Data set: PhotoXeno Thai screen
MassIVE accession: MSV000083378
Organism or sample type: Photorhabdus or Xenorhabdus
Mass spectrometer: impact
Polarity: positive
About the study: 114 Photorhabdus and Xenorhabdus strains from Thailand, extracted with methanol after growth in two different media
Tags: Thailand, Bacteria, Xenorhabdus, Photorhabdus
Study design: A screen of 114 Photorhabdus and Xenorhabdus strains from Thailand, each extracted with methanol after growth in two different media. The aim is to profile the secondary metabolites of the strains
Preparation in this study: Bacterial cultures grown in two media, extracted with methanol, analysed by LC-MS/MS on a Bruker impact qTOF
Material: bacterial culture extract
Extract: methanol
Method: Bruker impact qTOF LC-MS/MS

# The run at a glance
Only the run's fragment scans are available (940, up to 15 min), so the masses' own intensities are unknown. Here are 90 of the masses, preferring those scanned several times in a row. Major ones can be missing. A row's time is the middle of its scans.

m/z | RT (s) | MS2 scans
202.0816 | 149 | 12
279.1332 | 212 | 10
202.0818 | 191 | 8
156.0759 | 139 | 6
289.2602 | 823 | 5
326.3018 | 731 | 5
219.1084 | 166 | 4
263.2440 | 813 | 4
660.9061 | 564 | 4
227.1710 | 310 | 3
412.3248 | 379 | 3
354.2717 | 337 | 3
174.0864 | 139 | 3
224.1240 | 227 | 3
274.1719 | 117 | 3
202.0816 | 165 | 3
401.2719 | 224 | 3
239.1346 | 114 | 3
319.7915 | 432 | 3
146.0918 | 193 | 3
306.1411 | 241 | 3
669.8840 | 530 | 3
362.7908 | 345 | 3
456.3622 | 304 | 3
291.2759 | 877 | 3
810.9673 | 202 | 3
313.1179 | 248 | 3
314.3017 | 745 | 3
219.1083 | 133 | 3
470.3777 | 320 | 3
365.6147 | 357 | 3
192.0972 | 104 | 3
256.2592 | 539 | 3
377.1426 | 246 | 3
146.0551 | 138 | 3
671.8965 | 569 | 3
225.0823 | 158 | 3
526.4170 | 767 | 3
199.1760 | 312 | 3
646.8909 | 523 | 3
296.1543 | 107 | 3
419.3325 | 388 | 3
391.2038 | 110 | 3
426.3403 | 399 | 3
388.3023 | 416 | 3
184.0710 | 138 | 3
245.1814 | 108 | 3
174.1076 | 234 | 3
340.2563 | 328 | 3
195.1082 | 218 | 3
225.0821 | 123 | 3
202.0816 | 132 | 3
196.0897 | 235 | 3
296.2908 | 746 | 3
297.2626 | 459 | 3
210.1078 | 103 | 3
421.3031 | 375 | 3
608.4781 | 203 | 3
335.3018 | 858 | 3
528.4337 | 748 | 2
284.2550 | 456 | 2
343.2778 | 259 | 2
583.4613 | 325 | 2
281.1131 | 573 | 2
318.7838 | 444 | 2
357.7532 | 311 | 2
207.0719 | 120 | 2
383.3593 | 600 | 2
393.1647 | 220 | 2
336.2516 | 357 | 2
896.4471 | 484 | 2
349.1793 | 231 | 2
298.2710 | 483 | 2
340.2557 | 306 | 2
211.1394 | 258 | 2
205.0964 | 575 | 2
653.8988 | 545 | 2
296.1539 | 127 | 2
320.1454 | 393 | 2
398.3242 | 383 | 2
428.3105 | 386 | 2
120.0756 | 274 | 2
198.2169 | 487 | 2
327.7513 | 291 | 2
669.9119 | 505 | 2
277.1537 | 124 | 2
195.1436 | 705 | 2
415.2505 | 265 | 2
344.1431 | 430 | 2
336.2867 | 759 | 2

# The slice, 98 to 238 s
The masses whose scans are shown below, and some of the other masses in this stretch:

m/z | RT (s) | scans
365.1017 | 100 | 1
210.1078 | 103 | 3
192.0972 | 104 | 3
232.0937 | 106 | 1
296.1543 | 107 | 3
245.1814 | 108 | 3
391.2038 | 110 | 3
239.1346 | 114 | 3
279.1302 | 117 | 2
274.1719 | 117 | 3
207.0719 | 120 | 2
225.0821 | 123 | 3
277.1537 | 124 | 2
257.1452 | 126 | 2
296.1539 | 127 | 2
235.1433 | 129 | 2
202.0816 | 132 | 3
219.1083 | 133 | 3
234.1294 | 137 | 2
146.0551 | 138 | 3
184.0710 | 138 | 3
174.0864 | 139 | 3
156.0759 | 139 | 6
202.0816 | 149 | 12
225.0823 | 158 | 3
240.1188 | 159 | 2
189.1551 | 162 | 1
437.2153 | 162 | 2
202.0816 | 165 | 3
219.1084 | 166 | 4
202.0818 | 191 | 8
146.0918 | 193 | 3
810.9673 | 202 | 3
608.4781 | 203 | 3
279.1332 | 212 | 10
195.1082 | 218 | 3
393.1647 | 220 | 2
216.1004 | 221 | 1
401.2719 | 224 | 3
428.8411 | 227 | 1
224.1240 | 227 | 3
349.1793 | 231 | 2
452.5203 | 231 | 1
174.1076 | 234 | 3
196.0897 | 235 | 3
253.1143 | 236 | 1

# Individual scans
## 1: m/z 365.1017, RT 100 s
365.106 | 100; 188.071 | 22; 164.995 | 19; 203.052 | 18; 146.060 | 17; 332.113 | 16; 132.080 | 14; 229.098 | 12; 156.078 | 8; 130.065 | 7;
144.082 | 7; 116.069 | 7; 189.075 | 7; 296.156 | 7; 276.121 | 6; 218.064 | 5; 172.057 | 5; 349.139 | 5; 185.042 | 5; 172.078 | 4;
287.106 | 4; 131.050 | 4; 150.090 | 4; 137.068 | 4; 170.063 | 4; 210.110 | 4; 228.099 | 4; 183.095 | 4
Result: Mass differences fit C6H10O5 to 203.052, C6H12O6 to 185.042. Fragments with one fitting formula: 116.069 C5H10NO2+.

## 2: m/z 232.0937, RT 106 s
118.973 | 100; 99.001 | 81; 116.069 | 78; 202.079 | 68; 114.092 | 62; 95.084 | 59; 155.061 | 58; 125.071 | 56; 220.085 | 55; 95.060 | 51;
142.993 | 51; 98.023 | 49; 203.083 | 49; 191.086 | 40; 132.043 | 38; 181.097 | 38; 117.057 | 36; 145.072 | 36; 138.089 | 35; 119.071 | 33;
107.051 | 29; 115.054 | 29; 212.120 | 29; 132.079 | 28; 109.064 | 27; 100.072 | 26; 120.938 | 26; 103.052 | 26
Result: Ion formula probably C11H15NNaO3+. This ion alone may not settle the call.

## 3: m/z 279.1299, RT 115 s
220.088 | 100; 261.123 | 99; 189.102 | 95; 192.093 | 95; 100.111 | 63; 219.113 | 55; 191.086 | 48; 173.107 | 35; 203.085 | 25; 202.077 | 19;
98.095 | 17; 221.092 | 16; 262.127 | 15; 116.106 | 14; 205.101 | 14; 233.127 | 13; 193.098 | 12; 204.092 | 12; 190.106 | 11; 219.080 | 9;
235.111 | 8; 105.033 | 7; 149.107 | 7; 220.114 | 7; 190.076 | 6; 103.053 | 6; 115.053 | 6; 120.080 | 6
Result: Probably not a sample metabolite as such: calcium adduct ion, CaC11H27O3S+. (p = 0.52)

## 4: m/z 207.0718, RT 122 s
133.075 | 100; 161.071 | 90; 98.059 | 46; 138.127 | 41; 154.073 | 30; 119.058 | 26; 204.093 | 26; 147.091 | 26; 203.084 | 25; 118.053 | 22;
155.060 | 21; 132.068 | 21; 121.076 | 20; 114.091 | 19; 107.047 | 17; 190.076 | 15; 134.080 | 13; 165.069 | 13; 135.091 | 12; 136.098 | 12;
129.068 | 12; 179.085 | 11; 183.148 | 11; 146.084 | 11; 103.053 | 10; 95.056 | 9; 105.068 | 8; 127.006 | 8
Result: Unassigned.

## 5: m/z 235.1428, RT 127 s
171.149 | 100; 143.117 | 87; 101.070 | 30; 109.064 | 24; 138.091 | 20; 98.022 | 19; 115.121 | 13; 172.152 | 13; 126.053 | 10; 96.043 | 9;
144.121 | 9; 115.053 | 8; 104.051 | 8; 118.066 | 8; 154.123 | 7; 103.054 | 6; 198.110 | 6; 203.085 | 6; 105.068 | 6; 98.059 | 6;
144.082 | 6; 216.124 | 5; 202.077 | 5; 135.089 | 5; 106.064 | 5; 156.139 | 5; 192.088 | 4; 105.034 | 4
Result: Tentative formulas, best first: C13H19N2O2+ 0.33. Fragments with one fitting formula: 154.123 C9H16NO+, 115.121 C6H15N2+, 101.070 C4H9N2O+.

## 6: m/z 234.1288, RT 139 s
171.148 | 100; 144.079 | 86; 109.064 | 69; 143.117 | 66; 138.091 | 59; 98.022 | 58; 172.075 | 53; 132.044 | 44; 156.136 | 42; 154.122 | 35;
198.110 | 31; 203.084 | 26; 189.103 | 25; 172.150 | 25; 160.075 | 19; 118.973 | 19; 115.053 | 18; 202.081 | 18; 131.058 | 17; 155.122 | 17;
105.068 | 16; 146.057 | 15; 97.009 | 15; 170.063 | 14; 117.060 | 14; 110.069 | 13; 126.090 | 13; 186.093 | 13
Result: Unassigned.

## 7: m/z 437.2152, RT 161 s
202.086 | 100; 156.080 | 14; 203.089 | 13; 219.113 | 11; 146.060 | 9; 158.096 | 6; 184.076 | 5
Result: Ion formula probably C24H29N4O4+. (p = 0.51).
Fragment ions: 219.113 C12H15N2O2+; 202.086 C12H12NO2+; 184.076 C12H10NO+; 158.096 C11H12N+; 156.080 C11H10N+; 146.060 C9H8NO+

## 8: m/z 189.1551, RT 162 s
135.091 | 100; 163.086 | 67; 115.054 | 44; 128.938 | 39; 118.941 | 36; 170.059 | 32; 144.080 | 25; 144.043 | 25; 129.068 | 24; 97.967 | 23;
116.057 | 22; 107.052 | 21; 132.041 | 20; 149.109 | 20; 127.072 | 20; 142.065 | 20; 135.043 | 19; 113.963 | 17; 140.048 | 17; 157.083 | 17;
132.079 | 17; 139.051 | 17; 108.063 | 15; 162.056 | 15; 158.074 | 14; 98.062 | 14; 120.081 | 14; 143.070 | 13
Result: No confident match or formula.

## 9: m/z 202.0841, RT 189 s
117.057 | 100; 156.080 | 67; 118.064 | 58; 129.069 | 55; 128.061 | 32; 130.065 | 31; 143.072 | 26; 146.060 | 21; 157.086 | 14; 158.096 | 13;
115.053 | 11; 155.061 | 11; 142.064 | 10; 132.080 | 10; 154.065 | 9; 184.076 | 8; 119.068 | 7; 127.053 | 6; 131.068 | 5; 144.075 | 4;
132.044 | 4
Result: C12H12NO2+; most likely C12H11NO2 as [M+H]+. No structure assigned. (p = 0.80).
Fragment ions: 184.076 C12H10NO+ (H2O lost); 158.096 C11H12N+ (CO2 lost); 156.080 C11H10N+ (CH2O2 lost); 154.065 C11H8N+ (CH4O2 lost); 146.060 C9H8NO+ (C3H4O lost); 142.064 C10H8N+ (C2H4O2 lost); 132.080 C9H10N+ (C3H2O2 lost); 132.044 C8H6NO+ (C4H6O lost); 130.065 C9H8N+ (C3H4O2 lost); 129.069 C10H9+ (C2H3NO2 lost); 127.053 C10H7+ (C2H5NO2 lost); 118.064 C8H8N+ (C4H4O2 lost); 115.053 C9H7+ (C3H5NO2 lost)

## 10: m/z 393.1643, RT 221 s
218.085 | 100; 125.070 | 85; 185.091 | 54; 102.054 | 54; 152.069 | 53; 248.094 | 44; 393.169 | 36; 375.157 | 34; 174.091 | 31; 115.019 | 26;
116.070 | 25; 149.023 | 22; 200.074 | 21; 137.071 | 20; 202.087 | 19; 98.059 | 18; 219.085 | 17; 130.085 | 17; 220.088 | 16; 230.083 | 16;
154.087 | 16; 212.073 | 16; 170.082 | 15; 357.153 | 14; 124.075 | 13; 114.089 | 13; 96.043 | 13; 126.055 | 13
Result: Tentative formulas, best first: C16H29N2O7S+ 0.18. Mass differences fit H2O to 375.157. Fragments with one fitting formula: 116.070 C5H10NO2+, 102.054 C4H8NO2+.

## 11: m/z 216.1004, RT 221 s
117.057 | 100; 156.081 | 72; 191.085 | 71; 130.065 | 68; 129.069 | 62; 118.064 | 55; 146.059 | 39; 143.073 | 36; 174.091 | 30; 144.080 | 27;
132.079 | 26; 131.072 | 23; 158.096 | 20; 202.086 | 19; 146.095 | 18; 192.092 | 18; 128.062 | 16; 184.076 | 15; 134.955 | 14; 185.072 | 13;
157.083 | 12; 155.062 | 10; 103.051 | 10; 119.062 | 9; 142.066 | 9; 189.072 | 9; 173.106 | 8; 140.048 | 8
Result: The ion is C13H14NO2+. (p = 0.91).
Fragment ions: 202.086 C12H12NO2+ (CH2 lost); 184.076 C12H10NO+ (CH4O lost); 174.091 C11H12NO+ (C2H2O lost); 158.096 C11H12N+ (C2H2O2 lost); 156.081 C11H10N+ (C2H4O2 lost); 146.095 C10H12N+ (C3H2O2 lost); 146.059 C9H8NO+ (C4H6O lost); 144.080 C10H10N+ (C3H4O2 lost); 142.066 C10H8N+ (C3H6O2 lost); 140.048 C10H6N+ (C3H8O2 lost); 132.079 C9H10N+ (C4H4O2 lost); 130.065 C9H8N+ (C4H6O2 lost); 129.069 C10H9+ (C3H5NO2 lost); 118.064 C8H8N+ (C5H6O2 lost)

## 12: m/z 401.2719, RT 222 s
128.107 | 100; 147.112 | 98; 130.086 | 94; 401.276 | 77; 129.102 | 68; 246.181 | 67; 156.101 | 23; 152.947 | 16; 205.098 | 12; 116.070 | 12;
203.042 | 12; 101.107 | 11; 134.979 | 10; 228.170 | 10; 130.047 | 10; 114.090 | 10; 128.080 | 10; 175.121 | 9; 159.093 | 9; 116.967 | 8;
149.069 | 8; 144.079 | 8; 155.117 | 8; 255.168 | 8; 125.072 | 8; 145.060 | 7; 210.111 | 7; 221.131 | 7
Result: C19H37N4O5+; most likely C19H36N4O5 as [M+H]+. No structure assigned. (p = 0.96).
Ranked candidates for C19H36N4O5 [M+H]+: CCC(C)C(NC(C)=O)C(=O)NC(C(=O)NC(CCCCN)C(=O)O)C(C)C (in silico): 6%; CC(=O)NC(CC(C)C)C(=O)NC(C(=O)NC(CCCCN)C(=O)O)C(C)C (in silico): 5%; not listed: 89%
Fragment ions: 401.276 C19H37N4O5+ (precursor); 228.170 C11H22N3O2+; 210.111 C11H16NO3+; 205.098 C16H13+; 203.042 C10H7N2O3+; 175.121 C11H15N2+; 156.101 C8H14NO2+; 155.117 C8H15N2O+; 149.069 C8H9N2O+; 147.112 C6H15N2O2+; 145.060 C5H9N2O3+; 144.079 C10H10N+; 130.086 C6H12NO2+; 129.102 C6H13N2O+; 128.107 C7H14NO+; 128.080 C5H10N3O+; 125.072 C6H9N2O+; 116.070 C5H10NO2+; 114.090 C6H12NO+; 101.107 C5H13N2+

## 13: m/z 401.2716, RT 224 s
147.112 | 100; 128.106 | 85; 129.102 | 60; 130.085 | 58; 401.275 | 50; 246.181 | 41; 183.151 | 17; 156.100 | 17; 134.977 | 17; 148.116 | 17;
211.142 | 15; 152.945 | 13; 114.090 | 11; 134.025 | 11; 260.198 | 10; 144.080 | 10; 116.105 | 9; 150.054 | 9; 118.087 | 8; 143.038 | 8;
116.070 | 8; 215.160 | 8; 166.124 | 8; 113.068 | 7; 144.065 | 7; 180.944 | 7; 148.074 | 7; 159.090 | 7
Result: C19H37N4O5+; most likely C19H36N4O5 as [M+H]+. No structure assigned. (p = 0.94).
Ranked candidates for C19H36N4O5 [M+H]+: CCC(C)C(NC(C)=O)C(=O)NC(C(=O)NC(CCCCN)C(=O)O)C(C)C (in silico): 6%; CC(=O)NC(CC(C)C)C(=O)NC(C(=O)NC(CCCCN)C(=O)O)C(C)C (in silico): 5%; not listed: 89%
Fragment ions: 401.275 C19H37N4O5+ (precursor); 211.142 C11H19N2O2+; 166.124 C10H16NO+; 159.090 C10H11N2+; 150.054 C8H8NO2+; 148.074 C9H10NO+; 147.112 C6H15N2O2+; 144.080 C10H10N+; 144.065 C6H10NO3+; 134.025 C7H4NO2+; 130.085 C6H12NO2+; 129.102 C6H13N2O+; 128.106 C7H14NO+; 118.087 C5H12NO2+; 116.105 C6H14NO+; 116.070 C5H10NO2+; 114.090 C6H12NO+

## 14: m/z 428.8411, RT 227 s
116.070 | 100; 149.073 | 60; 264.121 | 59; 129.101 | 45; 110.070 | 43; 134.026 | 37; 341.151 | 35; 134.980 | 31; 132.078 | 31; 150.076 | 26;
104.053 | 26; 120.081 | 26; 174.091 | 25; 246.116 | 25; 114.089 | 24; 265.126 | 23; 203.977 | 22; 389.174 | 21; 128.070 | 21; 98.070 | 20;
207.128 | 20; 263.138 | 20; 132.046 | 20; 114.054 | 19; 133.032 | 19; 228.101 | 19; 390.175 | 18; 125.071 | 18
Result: Fragments with one fitting formula: 116.070 C5H10NO2+.

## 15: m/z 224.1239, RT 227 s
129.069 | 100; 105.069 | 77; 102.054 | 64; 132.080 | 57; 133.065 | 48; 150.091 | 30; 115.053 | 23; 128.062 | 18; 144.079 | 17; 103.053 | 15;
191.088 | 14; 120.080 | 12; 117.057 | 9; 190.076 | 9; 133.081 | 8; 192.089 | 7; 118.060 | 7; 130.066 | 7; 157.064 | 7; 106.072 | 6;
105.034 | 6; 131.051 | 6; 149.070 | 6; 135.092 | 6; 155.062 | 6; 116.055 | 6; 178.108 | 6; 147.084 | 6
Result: Fragments with one fitting formula: 102.054 C4H8NO2+.

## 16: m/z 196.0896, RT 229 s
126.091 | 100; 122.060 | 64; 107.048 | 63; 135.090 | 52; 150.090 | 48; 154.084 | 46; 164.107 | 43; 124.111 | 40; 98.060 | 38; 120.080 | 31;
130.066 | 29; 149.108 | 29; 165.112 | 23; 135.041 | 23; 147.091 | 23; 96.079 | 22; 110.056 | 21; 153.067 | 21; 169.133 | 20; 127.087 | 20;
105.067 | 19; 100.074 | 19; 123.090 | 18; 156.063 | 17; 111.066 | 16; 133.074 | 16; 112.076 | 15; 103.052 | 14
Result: Unassigned.

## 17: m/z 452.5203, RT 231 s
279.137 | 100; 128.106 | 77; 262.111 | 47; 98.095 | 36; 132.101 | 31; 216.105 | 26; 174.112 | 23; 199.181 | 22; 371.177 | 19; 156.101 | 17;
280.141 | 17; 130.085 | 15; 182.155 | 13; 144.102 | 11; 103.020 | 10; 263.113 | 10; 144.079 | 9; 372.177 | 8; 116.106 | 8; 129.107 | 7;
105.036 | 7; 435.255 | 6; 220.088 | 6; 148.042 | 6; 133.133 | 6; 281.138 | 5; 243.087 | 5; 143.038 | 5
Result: Fragments with one fitting formula: 133.133 C6H17N2O+, 98.095 C6H12N+.

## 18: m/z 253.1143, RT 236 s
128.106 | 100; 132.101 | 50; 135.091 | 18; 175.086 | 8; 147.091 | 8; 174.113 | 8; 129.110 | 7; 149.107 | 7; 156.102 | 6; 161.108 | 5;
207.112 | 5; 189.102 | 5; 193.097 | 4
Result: Tentative formulas, best first: C12H17N2O4+ 0.68. If right, neutral C12H16N2O4, [M+H]+. Under C12H17N2O4+: peaks explained: 207.112 C11H15N2O2+, 193.097 C10H13N2O2+, 189.102 C11H13N2O+, 175.086 C10H11N2O+, 161.108 C10H13N2+, 156.102 C8H14NO2+, 149.107 C9H13N2+, 147.091 C9H11N2+, 135.091 C8H11N2+, 132.101 C6H14NO2+, 128.106 C7H14NO+.

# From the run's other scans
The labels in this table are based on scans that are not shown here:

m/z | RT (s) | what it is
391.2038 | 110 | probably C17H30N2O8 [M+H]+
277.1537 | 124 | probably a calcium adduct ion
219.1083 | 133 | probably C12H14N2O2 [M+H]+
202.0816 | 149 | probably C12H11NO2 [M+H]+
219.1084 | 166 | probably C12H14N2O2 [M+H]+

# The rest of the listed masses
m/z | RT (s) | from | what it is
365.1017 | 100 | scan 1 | unassigned
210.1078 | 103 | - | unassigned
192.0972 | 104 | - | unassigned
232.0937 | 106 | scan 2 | tentatively C11H15NNaO3+
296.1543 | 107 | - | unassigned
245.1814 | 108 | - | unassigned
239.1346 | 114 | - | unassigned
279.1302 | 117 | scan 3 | probably a calcium adduct ion
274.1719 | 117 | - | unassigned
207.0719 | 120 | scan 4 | unassigned
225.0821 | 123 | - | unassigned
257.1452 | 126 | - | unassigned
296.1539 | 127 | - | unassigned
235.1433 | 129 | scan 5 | unassigned
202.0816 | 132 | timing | probably [M+H-NH3]+ of the molecule that gives 219.1083 (C12H14N2O2)
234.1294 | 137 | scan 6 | unassigned
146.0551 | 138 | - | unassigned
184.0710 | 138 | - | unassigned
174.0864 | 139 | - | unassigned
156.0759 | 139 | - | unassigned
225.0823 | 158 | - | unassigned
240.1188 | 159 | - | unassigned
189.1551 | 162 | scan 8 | unassigned
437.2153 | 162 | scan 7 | tentatively C24H29N4O4+
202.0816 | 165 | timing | probably [M+H-NH3]+ of the molecule that gives 219.1084 (C12H14N2O2)
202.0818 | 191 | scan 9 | probably C12H11NO2 [M+H]+
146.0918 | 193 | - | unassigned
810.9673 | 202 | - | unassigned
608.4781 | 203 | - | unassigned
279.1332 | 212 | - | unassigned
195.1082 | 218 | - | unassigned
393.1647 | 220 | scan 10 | unassigned
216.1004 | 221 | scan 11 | C13H14NO2+
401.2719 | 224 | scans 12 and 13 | probably C19H36N4O5 [M+H]+
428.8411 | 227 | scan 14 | unassigned
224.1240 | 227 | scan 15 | unassigned
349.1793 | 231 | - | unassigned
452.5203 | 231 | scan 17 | unassigned
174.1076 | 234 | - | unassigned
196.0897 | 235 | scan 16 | unassigned
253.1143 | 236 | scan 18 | unassigned

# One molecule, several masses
- At 133 s, 2 masses probably come from one molecule, C12H14N2O2: 219.1083 [M+H]+ and 202.0816 [M+H-NH3]+.
- At 166 s, 2 masses probably come from one molecule, C12H14N2O2: 219.1084 [M+H]+ and 202.0816 [M+H-NH3]+.